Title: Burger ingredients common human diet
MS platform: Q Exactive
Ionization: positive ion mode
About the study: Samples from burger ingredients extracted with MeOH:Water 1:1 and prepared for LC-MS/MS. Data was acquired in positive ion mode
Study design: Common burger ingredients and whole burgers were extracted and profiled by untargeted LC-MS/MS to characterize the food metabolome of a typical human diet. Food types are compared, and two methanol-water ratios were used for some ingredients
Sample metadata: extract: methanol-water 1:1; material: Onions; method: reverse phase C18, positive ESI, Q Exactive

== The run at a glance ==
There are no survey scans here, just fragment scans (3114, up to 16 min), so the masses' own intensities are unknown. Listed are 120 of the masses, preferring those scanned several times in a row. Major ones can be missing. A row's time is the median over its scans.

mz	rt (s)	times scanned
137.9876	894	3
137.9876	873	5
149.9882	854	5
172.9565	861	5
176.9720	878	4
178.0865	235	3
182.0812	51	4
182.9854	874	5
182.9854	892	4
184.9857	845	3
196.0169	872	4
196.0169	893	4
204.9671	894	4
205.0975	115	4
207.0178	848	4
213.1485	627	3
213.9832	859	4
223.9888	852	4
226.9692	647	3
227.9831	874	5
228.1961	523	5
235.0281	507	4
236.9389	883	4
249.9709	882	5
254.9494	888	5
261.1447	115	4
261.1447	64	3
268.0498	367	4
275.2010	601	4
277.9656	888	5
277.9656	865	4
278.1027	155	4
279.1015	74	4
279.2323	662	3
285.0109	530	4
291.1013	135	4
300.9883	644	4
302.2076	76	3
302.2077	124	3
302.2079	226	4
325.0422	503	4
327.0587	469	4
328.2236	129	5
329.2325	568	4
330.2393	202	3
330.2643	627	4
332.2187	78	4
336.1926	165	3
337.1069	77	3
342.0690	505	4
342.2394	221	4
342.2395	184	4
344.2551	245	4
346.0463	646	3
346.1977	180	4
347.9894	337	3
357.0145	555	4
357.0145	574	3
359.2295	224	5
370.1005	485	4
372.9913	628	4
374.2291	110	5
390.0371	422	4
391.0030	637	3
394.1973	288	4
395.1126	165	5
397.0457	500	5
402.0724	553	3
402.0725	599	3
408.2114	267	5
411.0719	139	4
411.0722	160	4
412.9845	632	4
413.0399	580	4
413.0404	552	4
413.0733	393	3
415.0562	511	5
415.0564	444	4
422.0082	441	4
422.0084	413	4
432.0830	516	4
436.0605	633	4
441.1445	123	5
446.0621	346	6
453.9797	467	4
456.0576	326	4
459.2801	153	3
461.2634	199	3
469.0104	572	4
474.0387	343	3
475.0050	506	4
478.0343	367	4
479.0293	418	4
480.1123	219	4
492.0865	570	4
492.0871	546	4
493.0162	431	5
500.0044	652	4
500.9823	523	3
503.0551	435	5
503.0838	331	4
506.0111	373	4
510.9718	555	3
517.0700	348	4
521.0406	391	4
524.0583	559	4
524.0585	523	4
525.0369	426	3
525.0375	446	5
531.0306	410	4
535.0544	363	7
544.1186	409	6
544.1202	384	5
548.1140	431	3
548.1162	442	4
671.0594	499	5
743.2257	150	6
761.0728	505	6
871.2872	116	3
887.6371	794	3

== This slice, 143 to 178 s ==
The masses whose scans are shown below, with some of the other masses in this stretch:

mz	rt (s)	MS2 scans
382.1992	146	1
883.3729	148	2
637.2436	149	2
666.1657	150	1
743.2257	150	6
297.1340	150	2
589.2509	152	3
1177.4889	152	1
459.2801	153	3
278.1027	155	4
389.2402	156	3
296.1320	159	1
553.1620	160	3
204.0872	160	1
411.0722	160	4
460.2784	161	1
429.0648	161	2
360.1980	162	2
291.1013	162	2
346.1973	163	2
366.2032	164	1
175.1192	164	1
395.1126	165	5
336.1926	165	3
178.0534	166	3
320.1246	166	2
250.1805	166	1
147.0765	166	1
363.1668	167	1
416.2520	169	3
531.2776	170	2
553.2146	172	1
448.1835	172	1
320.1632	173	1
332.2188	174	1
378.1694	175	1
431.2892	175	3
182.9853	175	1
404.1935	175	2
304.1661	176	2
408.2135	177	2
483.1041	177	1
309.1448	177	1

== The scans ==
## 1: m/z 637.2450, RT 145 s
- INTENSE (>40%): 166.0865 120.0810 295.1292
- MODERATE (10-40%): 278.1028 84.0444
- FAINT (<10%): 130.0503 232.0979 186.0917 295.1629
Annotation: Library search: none. No confident formula. By mass alone: 130.0503 C5H8NO3+, 120.0810 C8H10N+, 84.0444 C4H6NO+. Often a marker: 120.0810 (phenylalanine immonium); isomers are possible.

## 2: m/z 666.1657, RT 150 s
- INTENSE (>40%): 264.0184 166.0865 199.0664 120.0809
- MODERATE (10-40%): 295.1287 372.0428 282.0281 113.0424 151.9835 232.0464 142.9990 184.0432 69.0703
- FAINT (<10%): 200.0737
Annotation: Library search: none. No confident formula. By mass alone: 120.0809 C8H10N+, 69.0703 C5H9+. Often a marker: 120.0809 (phenylalanine immonium); isomers are possible.

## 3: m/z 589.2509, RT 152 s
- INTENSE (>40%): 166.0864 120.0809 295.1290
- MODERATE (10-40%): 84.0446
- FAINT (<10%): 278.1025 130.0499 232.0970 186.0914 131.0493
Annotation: Composition C28H37N4O10+; not identified further. Confidence 1.00. Likely class: Carboxylic acids and derivatives.
Annotated peaks: 84.0446: C4H6NO+ | 120.0809: C8H10N+ | 130.0499: C5H8NO3+ | 166.0864: C9H12NO2+ | 186.0914: C12H12NO+ | 232.0970: C13H14NO3+ | 278.1025: C14H16NO5+ | 295.1290: C14H19N2O5+

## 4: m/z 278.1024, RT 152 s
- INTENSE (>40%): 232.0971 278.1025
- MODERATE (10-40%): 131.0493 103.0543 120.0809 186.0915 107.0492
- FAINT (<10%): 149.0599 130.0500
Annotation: Ion C14H16NO5+, likely [M+H]+ of C14H15NO5; structure open. Confidence 0.86. Likely class: Carboxylic acids and derivatives.
Structure candidates, most likely first: O=C(O)C1CCC(=O)N1C(Cc1ccccc1)C(=O)O as [M+H]+ (in silico) 17% | 2-[[(1R)-1-carboxy-2-phenylethyl]amino]pentanedioic acid, O=C(O)CCC(NC(Cc1ccccc1)C(=O)O)C(=O)O as [M+H-H2O]+ 7% | O=C(O)C1CC(=O)N(C(Cc2ccccc2)C(=O)O)C1 as [M+H]+ 5% | CC(=CC(=O)O)C(=O)NC(Cc1ccccc1)C(=O)O as [M+H]+ 4% | not listed 67%
Annotated peaks: 103.0543: C8H7+ | 107.0492: C7H7O+ | 120.0809: C8H10N+ | 131.0493: C9H7O+ | 149.0599: C9H9O2+ | 186.0915: C12H12NO+ (loss of C2H4O4) | 232.0971: C13H14NO3+ (loss of CH2O2) | 278.1025: C14H16NO5+ (precursor)

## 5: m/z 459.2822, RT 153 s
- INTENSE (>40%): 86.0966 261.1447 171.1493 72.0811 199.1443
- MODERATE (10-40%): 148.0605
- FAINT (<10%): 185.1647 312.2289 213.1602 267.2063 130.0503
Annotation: Ion C21H39N4O7+, likely [M+H]+ of C21H38N4O7; structure open. Confidence 0.99. Likely class: Polypeptides.
Structure candidates for C21H38N4O7 [M+H]+, most likely first: CCC(C)C(NC(=O)C(NC(=O)C(N)C(C)C)C(C)C)C(=O)NC(CCC(=O)O)C(=O)O 14% | CC(C)CC(NC(=O)C(NC(=O)C(N)C(C)C)C(C)C)C(=O)NC(CCC(=O)O)C(=O)O (in silico) 4% | not listed 82%
Annotated peaks: 72.0811: C4H10N+ | 86.0966: C5H12N+ | 148.0605: C5H10NO4+ | 171.1493: C9H19N2O+ | 185.1647: C10H21N2O+ | 199.1443: C10H19N2O2+ | 261.1447: C11H21N2O5+ | 312.2289: C16H30N3O3+

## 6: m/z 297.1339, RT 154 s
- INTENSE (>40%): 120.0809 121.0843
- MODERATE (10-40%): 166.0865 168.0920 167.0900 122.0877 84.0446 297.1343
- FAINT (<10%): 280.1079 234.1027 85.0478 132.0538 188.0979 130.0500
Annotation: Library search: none. Tentative formulas, best first: C16H17N4O2+ 0.50. Top candidate: [M+H]+ of C16H16N4O2. Assuming C16H17N4O2+: fragments: 280.1079 C16H14N3O2+, 234.1027 C15H12N3+, 166.0865 C9H12NO2+, 120.0809 C8H10N+, 84.0446 C4H6NO+.

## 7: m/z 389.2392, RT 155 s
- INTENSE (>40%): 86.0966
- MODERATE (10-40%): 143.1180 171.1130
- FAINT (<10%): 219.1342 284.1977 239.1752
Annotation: Ion C17H33N4O6+, likely [M+H]+ of C17H32N4O6; structure open. Confidence 0.98. Likely class: Polypeptides.
Annotated peaks: 86.0966: C5H12N+ | 143.1180: C7H15N2O+ | 171.1130: C8H15N2O2+ | 219.1342: C9H19N2O4+ | 284.1977: C14H26N3O3+

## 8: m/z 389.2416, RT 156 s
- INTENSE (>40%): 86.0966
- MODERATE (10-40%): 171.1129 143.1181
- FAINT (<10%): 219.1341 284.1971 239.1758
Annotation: Ion C17H33N4O6+, likely [M+H]+ of C17H32N4O6; structure open. Confidence 0.98. Likely class: Polypeptides.
Annotated peaks: 86.0966: C5H12N+ | 143.1181: C7H15N2O+ | 171.1129: C8H15N2O2+ | 219.1341: C9H19N2O4+ | 284.1971: C14H26N3O3+

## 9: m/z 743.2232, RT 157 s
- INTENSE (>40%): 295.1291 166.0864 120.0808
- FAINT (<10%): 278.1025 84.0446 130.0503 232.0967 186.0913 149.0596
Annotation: Level 4: C23H44N4O21P+.
Annotated peaks: 84.0446: C4H6NO+ | 120.0808: C8H10N+ | 130.0503: C5H8NO3+ | 166.0864: C9H12NO2+ | 186.0913: C12H12NO+ | 232.0967: C13H14NO3+ | 278.1025: C14H16NO5+ | 295.1291: C14H19N2O5+

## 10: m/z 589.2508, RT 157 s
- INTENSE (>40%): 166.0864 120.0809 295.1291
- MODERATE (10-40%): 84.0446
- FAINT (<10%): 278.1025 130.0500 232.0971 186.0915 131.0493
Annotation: Composition C28H37N4O10+; not identified further. Confidence 1.00. Likely class: Carboxylic acids and derivatives.
Annotated peaks: 84.0446: C4H6NO+ | 120.0809: C8H10N+ | 130.0500: C5H8NO3+ | 166.0864: C9H12NO2+ | 186.0915: C12H12NO+ | 232.0971: C13H14NO3+ | 278.1025: C14H16NO5+ | 295.1291: C14H19N2O5+

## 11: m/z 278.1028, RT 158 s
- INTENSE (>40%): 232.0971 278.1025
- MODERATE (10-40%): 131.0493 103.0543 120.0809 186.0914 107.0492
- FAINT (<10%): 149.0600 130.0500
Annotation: Ion C14H16NO5+, likely [M+H]+ of C14H15NO5; structure open. Confidence 0.86. Likely class: Carboxylic acids and derivatives.
Structure candidates, most likely first: O=C(O)C1CCC(=O)N1C(Cc1ccccc1)C(=O)O as [M+H]+ (in silico) 17% | 2-[[(1R)-1-carboxy-2-phenylethyl]amino]pentanedioic acid, O=C(O)CCC(NC(Cc1ccccc1)C(=O)O)C(=O)O as [M+H-H2O]+ 7% | O=C(O)C1CC(=O)N(C(Cc2ccccc2)C(=O)O)C1 as [M+H]+ 5% | CC(=CC(=O)O)C(=O)NC(Cc1ccccc1)C(=O)O as [M+H]+ 4% | not listed 67%
Annotated peaks: 103.0543: C8H7+ | 107.0492: C7H7O+ | 120.0809: C8H10N+ | 131.0493: C9H7O+ | 149.0600: C9H9O2+ | 186.0914: C12H12NO+ (loss of C2H4O4) | 232.0971: C13H14NO3+ (loss of CH2O2) | 278.1025: C14H16NO5+ (precursor)

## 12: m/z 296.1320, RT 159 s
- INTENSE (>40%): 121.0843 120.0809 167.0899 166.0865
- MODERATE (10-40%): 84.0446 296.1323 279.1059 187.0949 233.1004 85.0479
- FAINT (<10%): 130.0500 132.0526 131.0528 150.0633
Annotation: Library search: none. No confident formula. Precursor loses NH3 to 279.1059, C5H7NO3 to 167.0899. By mass alone: 130.0500 C5H8NO3+, 120.0809 C8H10N+, 84.0446 C4H6NO+. Often a marker: 120.0809 (phenylalanine immonium), 84.0446 (glutamate or glutamine fragment); isomers are possible.

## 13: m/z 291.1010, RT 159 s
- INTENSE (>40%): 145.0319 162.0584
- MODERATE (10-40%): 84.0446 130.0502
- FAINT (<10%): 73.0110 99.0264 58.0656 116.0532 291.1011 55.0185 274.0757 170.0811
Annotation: Composition C11H19N2O5S+; not identified further. Confidence 1.00. Likely class: Carboxylic acids and derivatives.
Annotated peaks: 55.0185: C3H3O+ | 58.0656: C3H8N+ | 73.0110: C3H5S+ | 84.0446: C4H6NO+ | 99.0264: C5H7S+ | 116.0532: C5H10NS+ | 130.0502: C5H8NO3+ | 145.0319: C6H9O2S+ | 162.0584: C6H12NO2S+ | 170.0811: C8H12NO3+ | 274.0757: C11H16NO5S+ (loss of NH3) | 291.1011: C11H19N2O5S+ (precursor)

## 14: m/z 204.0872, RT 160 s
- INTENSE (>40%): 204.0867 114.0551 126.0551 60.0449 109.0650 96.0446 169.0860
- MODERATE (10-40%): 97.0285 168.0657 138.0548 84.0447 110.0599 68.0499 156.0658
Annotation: Composition C8H14NO5+; not identified further. Confidence 1.00. Likely class: Organooxygen compounds.
Annotated peaks: 60.0449: C2H6NO+ | 68.0499: C4H6N+ | 84.0447: C4H6NO+ | 96.0446: C5H6NO+ | 97.0285: C5H5O2+ | 109.0650: C7H9O+ (loss of CH5NO4) | 110.0599: C6H8NO+ (loss of C2H6O4) | 114.0551: C5H8NO2+ (loss of C3H6O3) | 126.0551: C6H8NO2+ (loss of C2H6O3) | 138.0548: C7H8NO2+ | 156.0658: C7H10NO3+ (loss of CH4O2) | 168.0657: C8H10NO3+ (loss of 2 H2O) | 204.0867: C8H14NO5+ (precursor)

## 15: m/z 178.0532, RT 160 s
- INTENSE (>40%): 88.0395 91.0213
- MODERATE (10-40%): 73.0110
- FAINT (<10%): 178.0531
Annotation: Composition C6H12NO3S+; not identified further. Confidence 1.00. Likely class: Carboxylic acids and derivatives. Possibly formed in the source.
Annotated peaks: 73.0110: C3H5S+ | 88.0395: C3H6NO2+ (loss of C3H6OS) | 91.0213: C3H7OS+ (loss of C3H5NO2) | 178.0531: C6H12NO3S+ (precursor)

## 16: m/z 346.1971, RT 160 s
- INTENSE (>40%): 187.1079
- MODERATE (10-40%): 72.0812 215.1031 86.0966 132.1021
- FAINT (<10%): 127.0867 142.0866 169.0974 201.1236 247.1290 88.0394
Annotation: Ion C15H28N3O6+, likely [M+H]+ of C15H27N3O6; structure open. Confidence 0.98. Likely class: Polypeptides.
Structure candidates for C15H27N3O6 [M+H]+, most likely first: Val-Asp-Ile, CCC(C)C(NC(=O)C(CC(=O)O)NC(=O)C(N)C(C)C)C(=O)O 9% | Val-Asp-Leu, CC(C)CC(NC(=O)C(CC(=O)O)NC(=O)C(N)C(C)C)C(=O)O 7% | not listed 84%
Annotated peaks: 72.0812: C4H10N+ | 86.0966: C5H12N+ | 127.0867: C6H11N2O+ | 132.1021: C6H14NO2+ | 142.0866: C7H12NO2+ | 169.0974: C8H13N2O2+ | 187.1079: C8H15N2O3+ | 201.1236: C9H17N2O3+ | 215.1031: C9H15N2O4+ | 247.1290: C10H19N2O5+ (loss of C5H9NO)

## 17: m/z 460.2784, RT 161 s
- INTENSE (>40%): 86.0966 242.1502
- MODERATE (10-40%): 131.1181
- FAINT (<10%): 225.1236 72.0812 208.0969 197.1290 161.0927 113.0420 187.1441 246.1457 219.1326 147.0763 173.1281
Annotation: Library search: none. No confident formula. By mass alone: 161.0927 C6H13N2O3+, 147.0763 C5H11N2O3+, 131.1181 C6H15N2O+, 86.0966 C5H12N+, 72.0812 C4H10N+. Often a marker: 86.0966 (leucine or isoleucine immonium); isomers are possible.

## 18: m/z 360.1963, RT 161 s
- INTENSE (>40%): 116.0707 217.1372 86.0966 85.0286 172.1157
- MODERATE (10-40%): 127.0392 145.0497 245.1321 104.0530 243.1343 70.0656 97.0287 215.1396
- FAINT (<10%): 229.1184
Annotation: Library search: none. Tentative formulas, best first: C16H30N3O4S+ 0.15. By mass alone: 145.0497 C6H9O4+, 127.0392 C6H7O3+, 116.0707 C5H10NO2+, 97.0287 C5H5O2+, 86.0966 C5H12N+, 85.0286 C4H5O2+, 70.0656 C4H8N+. Often a marker: 86.0966 (leucine or isoleucine immonium); isomers are possible.

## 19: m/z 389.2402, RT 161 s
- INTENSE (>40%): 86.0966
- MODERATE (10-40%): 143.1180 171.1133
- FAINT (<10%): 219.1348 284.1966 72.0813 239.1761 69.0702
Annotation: Ion C17H33N4O6+, likely [M+H]+ of C17H32N4O6; structure open. Confidence 0.98. Likely class: Polypeptides.
Annotated peaks: 72.0813: C4H10N+ | 86.0966: C5H12N+ | 143.1180: C7H15N2O+ | 171.1133: C8H15N2O2+ | 219.1348: C9H19N2O4+ | 284.1966: C14H26N3O3+

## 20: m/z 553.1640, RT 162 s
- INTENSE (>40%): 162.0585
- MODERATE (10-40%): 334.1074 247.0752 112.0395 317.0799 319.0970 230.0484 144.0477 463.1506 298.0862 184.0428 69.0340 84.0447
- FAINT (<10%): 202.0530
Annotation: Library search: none. Tentative formulas, best first: C28H29N2O8S+ 0.14. By mass alone: 112.0395 C5H6NO2+, 84.0447 C4H6NO+, 69.0340 C4H5O+.

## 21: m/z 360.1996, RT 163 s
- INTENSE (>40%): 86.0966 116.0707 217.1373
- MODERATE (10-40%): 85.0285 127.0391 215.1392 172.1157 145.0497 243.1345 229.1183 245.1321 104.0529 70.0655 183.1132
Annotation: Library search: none. No confident formula. By mass alone: 145.0497 C6H9O4+, 127.0391 C6H7O3+, 116.0707 C5H10NO2+, 86.0966 C5H12N+, 85.0285 C4H5O2+, 70.0655 C4H8N+. Often a marker: 86.0966 (leucine or isoleucine immonium), 70.0655 (proline immonium); isomers are possible.

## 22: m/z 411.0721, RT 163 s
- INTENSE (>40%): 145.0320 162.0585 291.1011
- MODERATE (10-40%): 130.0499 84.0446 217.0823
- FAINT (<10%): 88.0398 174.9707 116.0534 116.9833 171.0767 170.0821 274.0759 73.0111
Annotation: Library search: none. No confident formula. By mass alone: 171.0767 C7H11N2O3+, 130.0499 C5H8NO3+, 88.0398 C3H6NO2+, 84.0446 C4H6NO+. Often a marker: 84.0446 (glutamate or glutamine fragment); isomers are possible.

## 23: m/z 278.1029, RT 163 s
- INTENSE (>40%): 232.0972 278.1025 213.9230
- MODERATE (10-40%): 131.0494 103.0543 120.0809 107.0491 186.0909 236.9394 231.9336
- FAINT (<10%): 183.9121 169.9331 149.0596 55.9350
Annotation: Ion C14H16NO5+, likely [M+H]+ of C14H15NO5; structure open. Confidence 0.80. Likely class: Carboxylic acids and derivatives. This scan alone may not settle the call.
Structure candidates, most likely first: O=C(O)C1CCC(=O)N1C(Cc1ccccc1)C(=O)O as [M+H]+ (in silico) 15% | 2-[[(1R)-1-carboxy-2-phenylethyl]amino]pentanedioic acid, O=C(O)CCC(NC(Cc1ccccc1)C(=O)O)C(=O)O as [M+H-H2O]+ 7% | O=C(O)C1CC(=O)N(C(Cc2ccccc2)C(=O)O)C1 as [M+H]+ 4% | CC(=CC(=O)O)C(=O)NC(Cc1ccccc1)C(=O)O as [M+H]+ 3% | not listed 71%
Annotated peaks: 103.0543: C8H7+ | 107.0491: C7H7O+ | 120.0809: C8H10N+ | 131.0494: C9H7O+ | 149.0596: C9H9O2+ | 186.0909: C12H12NO+ (loss of C2H4O4) | 232.0972: C13H14NO3+ (loss of CH2O2) | 278.1025: C14H16NO5+ (precursor)

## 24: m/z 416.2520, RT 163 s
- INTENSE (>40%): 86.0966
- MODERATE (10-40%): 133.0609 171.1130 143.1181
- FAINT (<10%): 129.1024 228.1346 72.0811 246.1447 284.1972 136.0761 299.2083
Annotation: Ion C18H34N5O6+, likely [M+H]+ of C18H33N5O6; structure open. Confidence 0.96.
Annotated peaks: 72.0811: C4H10N+ | 86.0966: C5H12N+ | 129.1024: C6H13N2O+ | 133.0609: C4H9N2O3+ | 143.1181: C7H15N2O+ | 171.1130: C8H15N2O2+ | 228.1346: C10H18N3O3+ | 246.1447: C10H20N3O4+ | 284.1972: C14H26N3O3+

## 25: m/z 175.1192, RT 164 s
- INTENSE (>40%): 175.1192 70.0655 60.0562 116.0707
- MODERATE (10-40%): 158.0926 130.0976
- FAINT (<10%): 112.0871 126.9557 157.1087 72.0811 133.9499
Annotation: C6H14N4O2, seen as [M+H]+. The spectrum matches Arginine, N=C(N)NCCCC(N)C(=O)O (MSI level 2). A positional isomer or stereoisomer could give the same spectrum. (Organic acids and derivatives / Carboxylic acids and derivatives).
Annotated peaks: 70.0655: C4H8N+ | 72.0811: C4H10N+ | 112.0871: C5H10N3+ (loss of CH5NO2) | 116.0707: C5H10NO2+ (loss of CH5N3) | 130.0976: C5H12N3O+ (loss of CH3NO) | 157.1087: C6H13N4O+ (loss of H2O) | 158.0926: C6H12N3O2+ (loss of NH3) | 175.1192: C6H15N4O2+ (precursor)

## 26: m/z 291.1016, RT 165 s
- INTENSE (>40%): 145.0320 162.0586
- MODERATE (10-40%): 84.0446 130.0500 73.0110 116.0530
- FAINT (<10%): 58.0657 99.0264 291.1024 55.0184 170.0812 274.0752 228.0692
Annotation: Composition C11H19N2O5S+; not identified further. Confidence 1.00. Likely class: Carboxylic acids and derivatives.
Annotated peaks: 55.0184: C3H3O+ | 58.0657: C3H8N+ | 73.0110: C3H5S+ | 84.0446: C4H6NO+ | 99.0264: C5H7S+ | 116.0530: C5H10NS+ | 130.0500: C5H8NO3+ | 145.0320: C6H9O2S+ | 162.0586: C6H12NO2S+ | 170.0812: C8H12NO3+ | 274.0752: C11H16NO5S+ (loss of NH3) | 291.1024: C11H19N2O5S+ (precursor)

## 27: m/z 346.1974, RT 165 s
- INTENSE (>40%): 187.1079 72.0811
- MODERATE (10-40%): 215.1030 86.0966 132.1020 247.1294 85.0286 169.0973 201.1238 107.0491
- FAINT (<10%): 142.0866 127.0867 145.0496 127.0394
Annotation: Ion C15H28N3O6+, likely [M+H]+ of C15H27N3O6; structure open. Confidence 0.97. Likely class: Polypeptides.
Structure candidates for C15H27N3O6 [M+H]+, most likely first: Val-Asp-Ile, CCC(C)C(NC(=O)C(CC(=O)O)NC(=O)C(N)C(C)C)C(=O)O 9% | Val-Asp-Leu, CC(C)CC(NC(=O)C(CC(=O)O)NC(=O)C(N)C(C)C)C(=O)O 7% | not listed 84%
Annotated peaks: 72.0811: C4H10N+ | 85.0286: C4H5O2+ | 86.0966: C5H12N+ | 107.0491: C7H7O+ | 127.0394: C6H7O3+ | 127.0867: C6H11N2O+ | 132.1020: C6H14NO2+ | 142.0866: C7H12NO2+ | 145.0496: C6H9O4+ | 169.0973: C8H13N2O2+ | 187.1079: C8H15N2O3+ | 201.1238: C9H17N2O3+ | 215.1030: C9H15N2O4+ | 247.1294: C10H19N2O5+ (loss of C5H9NO)

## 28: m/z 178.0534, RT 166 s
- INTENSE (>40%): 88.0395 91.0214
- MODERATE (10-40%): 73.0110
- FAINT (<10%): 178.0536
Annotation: Ion C6H12NO3S+, likely [M+H]+ of C6H11NO3S; structure open. Confidence 0.97. Likely class: Carboxylic acids and derivatives.
Structure candidates for C6H11NO3S [M+H]+, most likely first: S-(1-Propenyl)-cysteine sulfoxide, CC=C[S+]([O-])CC(N)C(=O)O 32% | 5-methyl-1-oxo-1,4-thiazinane-2-carboxylic acid, CC1C[S+]([O-])C(C(=O)O)CN1 11% | 5-methyl-1-oxido-1,4-thiazinan-1-ium-3-carboxylic acid, CC1C[S+]([O-])CC(C(=O)O)N1 6% | not listed 51%
Annotated peaks: 73.0110: C3H5S+ | 88.0395: C3H6NO2+ (loss of C3H6OS) | 91.0214: C3H7OS+ (loss of C3H5NO2) | 178.0536: C6H12NO3S+ (precursor)

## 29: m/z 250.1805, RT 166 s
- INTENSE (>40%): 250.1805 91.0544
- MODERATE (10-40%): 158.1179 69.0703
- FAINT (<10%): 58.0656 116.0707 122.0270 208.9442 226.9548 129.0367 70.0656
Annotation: Ion C15H24NO2+, likely [M]+ of C15H24NO2; structure open. Confidence 0.87. Likely class: Benzene and substituted derivatives.
Structure candidates for C15H24NO2 [M]+, most likely first: C[N+](C)(CCCCCC(=O)O)Cc1ccccc1 (in silico) 23% | not listed 77%
Annotated peaks: 58.0656: C3H8N+ | 69.0703: C5H9+ | 91.0544: C7H7+ | 116.0707: C5H10NO2+ | 158.1179: C8H16NO2+ (loss of C7H8) | 250.1805: C15H24NO2+ (precursor)

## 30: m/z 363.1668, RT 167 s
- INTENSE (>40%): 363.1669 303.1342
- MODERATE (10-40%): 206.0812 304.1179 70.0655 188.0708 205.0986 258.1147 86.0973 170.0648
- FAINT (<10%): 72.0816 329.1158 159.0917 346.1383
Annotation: Ion C17H23N4O5+, likely [M+H]+ of C17H22N4O5; structure open. Confidence 0.73.
Structure candidates for C17H22N4O5 [M+H]+, most likely first: CC(O)C(NC(=O)CN)C(=O)NC(Cc1c[nH]c2ccccc12)C(=O)O 14% | CC(NC(=O)C(N)CO)C(=O)NC(Cc1c[nH]c2ccccc12)C(=O)O 11% | CC(N)C(=O)NC(CO)C(=O)NC(Cc1c[nH]c2ccccc12)C(=O)O 4% | CC(O)C(N)C(=O)NCC(=O)NC(Cc1c[nH]c2ccccc12)C(=O)O 3% | not listed 68%
Annotated peaks: 70.0655: C4H8N+ | 72.0816: C4H10N+ | 86.0973: C5H12N+ | 159.0917: C10H11N2+ | 188.0708: C11H10NO2+ | 206.0812: C11H12NO3+ | 303.1342: C16H19N2O4+ (loss of CH4N2O) | 304.1179: C16H18NO5+ (loss of CH5N3) | 363.1669: C17H23N4O5+ (precursor)

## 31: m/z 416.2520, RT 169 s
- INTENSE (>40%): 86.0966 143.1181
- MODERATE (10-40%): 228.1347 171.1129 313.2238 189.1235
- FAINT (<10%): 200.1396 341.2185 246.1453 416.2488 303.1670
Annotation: Ion C18H34N5O6+, likely [M+H]+ of C18H33N5O6; structure open. This scan alone may not settle the call. Confidence 0.80.
Annotated peaks: 86.0966: C5H12N+ | 143.1181: C7H15N2O+ | 171.1129: C8H15N2O2+ | 189.1235: C8H17N2O3+ | 200.1396: C9H18N3O2+ | 228.1347: C10H18N3O3+ | 246.1453: C10H20N3O4+ | 313.2238: C15H29N4O3+ | 341.2185: C16H29N4O4+ (loss of C2H5NO2) | 416.2488: C18H34N5O6+ (precursor)

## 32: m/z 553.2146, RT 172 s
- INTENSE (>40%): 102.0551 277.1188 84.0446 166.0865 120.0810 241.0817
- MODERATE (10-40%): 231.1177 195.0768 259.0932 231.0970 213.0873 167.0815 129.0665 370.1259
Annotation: Ion C24H33N4O11+, likely [M+H]+ of C24H32N4O11; structure open. Confidence 0.80.
Structure candidates for C24H32N4O11 [M+H]+, most likely first: NC(CCC(=O)O)C(=O)NC(CCC(=O)O)C(=O)NC(CCC(=O)O)C(=O)NC(Cc1ccccc1)C(=O)O (in silico) 8% | NC(CCC(=O)NC(CCC(=O)O)C(=O)NC(CCC(=O)O)C(=O)NC(Cc1ccccc1)C(=O)O)C(=O)O (in silico) 6% | NC(CCC(=O)O)C(=O)NC(CCC(=O)O)C(=O)NC(Cc1ccccc1)C(=O)NC(CCC(=O)O)C(=O)O (in silico) 3% | not listed 83%
Annotated peaks: 84.0446: C4H6NO+ | 102.0551: C4H8NO2+ | 120.0810: C8H10N+ | 129.0665: C5H9N2O2+ | 166.0865: C9H12NO2+ | 167.0815: C8H11N2O2+ | 195.0768: C9H11N2O3+ | 213.0873: C9H13N2O4+ | 231.0970: C9H15N2O5+ | 231.1177: C18H15+ | 241.0817: C10H13N2O5+ | 259.0932: C10H15N2O6+ | 277.1188: C14H17N2O4+ | 370.1259: C15H20N3O8+

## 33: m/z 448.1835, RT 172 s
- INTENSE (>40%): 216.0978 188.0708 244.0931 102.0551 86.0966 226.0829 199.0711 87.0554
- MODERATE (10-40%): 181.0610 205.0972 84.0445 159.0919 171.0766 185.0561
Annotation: Ion C20H26N5O7+, likely [M+H]+ of C20H25N5O7; structure open. Confidence 0.96.
Structure candidates for C20H25N5O7 [M+H]+, most likely first: NC(=O)CC(N)C(=O)NC(CCC(=O)O)C(=O)NC(Cc1c[nH]c2ccccc12)C(=O)O 50% | not listed 50%
Annotated peaks: 84.0445: C4H6NO+ | 86.0966: C5H12N+ | 87.0554: C3H7N2O+ | 102.0551: C4H8NO2+ | 159.0919: C10H11N2+ | 171.0766: C7H11N2O3+ | 181.0610: C8H9N2O3+ | 185.0561: C7H9N2O4+ | 188.0708: C11H10NO2+ | 199.0711: C8H11N2O4+ | 205.0972: C11H13N2O2+ | 216.0978: C8H14N3O4+ | 226.0829: C9H12N3O4+ | 244.0931: C9H14N3O5+

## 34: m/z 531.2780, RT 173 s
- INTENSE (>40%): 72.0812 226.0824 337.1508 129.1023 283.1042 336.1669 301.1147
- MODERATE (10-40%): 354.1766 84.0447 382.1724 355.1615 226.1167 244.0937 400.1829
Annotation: Ion C22H39N6O9+, likely [M+H]+ of C22H38N6O9; structure open. Confidence 0.99. Likely class: Polypeptides.
Annotated peaks: 72.0812: C4H10N+ | 84.0447: C4H6NO+ | 129.1023: C6H13N2O+ | 226.0824: C9H12N3O4+ | 244.0937: C9H14N3O5+ | 283.1042: C11H15N4O5+ | 301.1147: C11H17N4O6+ | 355.1615: C15H23N4O6+ | 382.1724: C16H24N5O6+ | 400.1829: C16H26N5O7+

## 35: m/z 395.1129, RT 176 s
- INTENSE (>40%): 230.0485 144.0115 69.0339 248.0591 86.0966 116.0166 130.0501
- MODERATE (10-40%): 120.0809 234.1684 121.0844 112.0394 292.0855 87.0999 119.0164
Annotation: Ion formula probably C14H23N2O9S+. Confidence 0.61.
Annotated peaks: 69.0339: C4H5O+ | 86.0966: C5H12N+ | 112.0394: C5H6NO2+ | 116.0166: C4H6NOS+ | 119.0164: C4H7O2S+ | 120.0809: C8H10N+ | 130.0501: C5H8NO3+ | 144.0115: C5H6NO2S+ | 230.0485: C9H12NO4S+ | 248.0591: C9H14NO5S+ | 292.0855: C11H18NO6S+

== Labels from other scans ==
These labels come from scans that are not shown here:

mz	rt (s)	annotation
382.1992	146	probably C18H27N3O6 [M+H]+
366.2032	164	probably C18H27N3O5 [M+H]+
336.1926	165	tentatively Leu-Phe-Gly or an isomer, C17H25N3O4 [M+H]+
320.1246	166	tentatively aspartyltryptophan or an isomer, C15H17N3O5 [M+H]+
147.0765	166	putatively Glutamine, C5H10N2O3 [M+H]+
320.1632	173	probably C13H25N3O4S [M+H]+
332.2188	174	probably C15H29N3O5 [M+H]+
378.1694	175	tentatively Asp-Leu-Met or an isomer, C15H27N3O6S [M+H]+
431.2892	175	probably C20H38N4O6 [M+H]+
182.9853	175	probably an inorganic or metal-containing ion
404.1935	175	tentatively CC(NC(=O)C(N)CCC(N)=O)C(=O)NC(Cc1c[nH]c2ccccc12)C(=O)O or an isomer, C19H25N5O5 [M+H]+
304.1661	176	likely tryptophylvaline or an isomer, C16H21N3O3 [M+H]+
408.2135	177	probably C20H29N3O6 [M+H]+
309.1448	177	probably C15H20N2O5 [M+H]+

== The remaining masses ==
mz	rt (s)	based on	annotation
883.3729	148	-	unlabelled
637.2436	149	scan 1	unlabelled
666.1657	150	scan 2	unlabelled
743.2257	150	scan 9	C23H44N4O21P+
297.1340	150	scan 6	unlabelled
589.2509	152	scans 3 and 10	C28H37N4O10+
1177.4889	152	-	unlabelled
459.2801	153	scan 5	probably C21H38N4O7 [M+H]+
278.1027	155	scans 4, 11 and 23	probably C14H15NO5 [M+H]+
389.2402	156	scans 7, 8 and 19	probably C17H32N4O6 [M+H]+
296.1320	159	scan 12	unlabelled
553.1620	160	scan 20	unlabelled
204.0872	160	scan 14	C8H14NO5+
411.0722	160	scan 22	unlabelled
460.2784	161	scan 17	unlabelled
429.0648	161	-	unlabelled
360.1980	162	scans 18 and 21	unlabelled
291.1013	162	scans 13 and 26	C11H19N2O5S+
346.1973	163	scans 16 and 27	probably C15H27N3O6 [M+H]+
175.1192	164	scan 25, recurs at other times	putatively Arginine, C6H14N4O2 [M+H]+ (perhaps background, or a peak's tail)
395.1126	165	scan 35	tentatively C14H23N2O9S+
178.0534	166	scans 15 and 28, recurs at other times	probably C6H11NO3S [M+H]+ (perhaps background, or a peak's tail)
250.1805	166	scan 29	probably C15H24NO2 [M]+
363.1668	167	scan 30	probably C17H22N4O5 [M+H]+
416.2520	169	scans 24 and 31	probably C18H33N5O6 [M+H]+
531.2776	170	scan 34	probably C22H38N6O9 [M+H]+
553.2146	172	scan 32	probably C24H32N4O11 [M+H]+
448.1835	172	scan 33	probably C20H25N5O7 [M+H]+
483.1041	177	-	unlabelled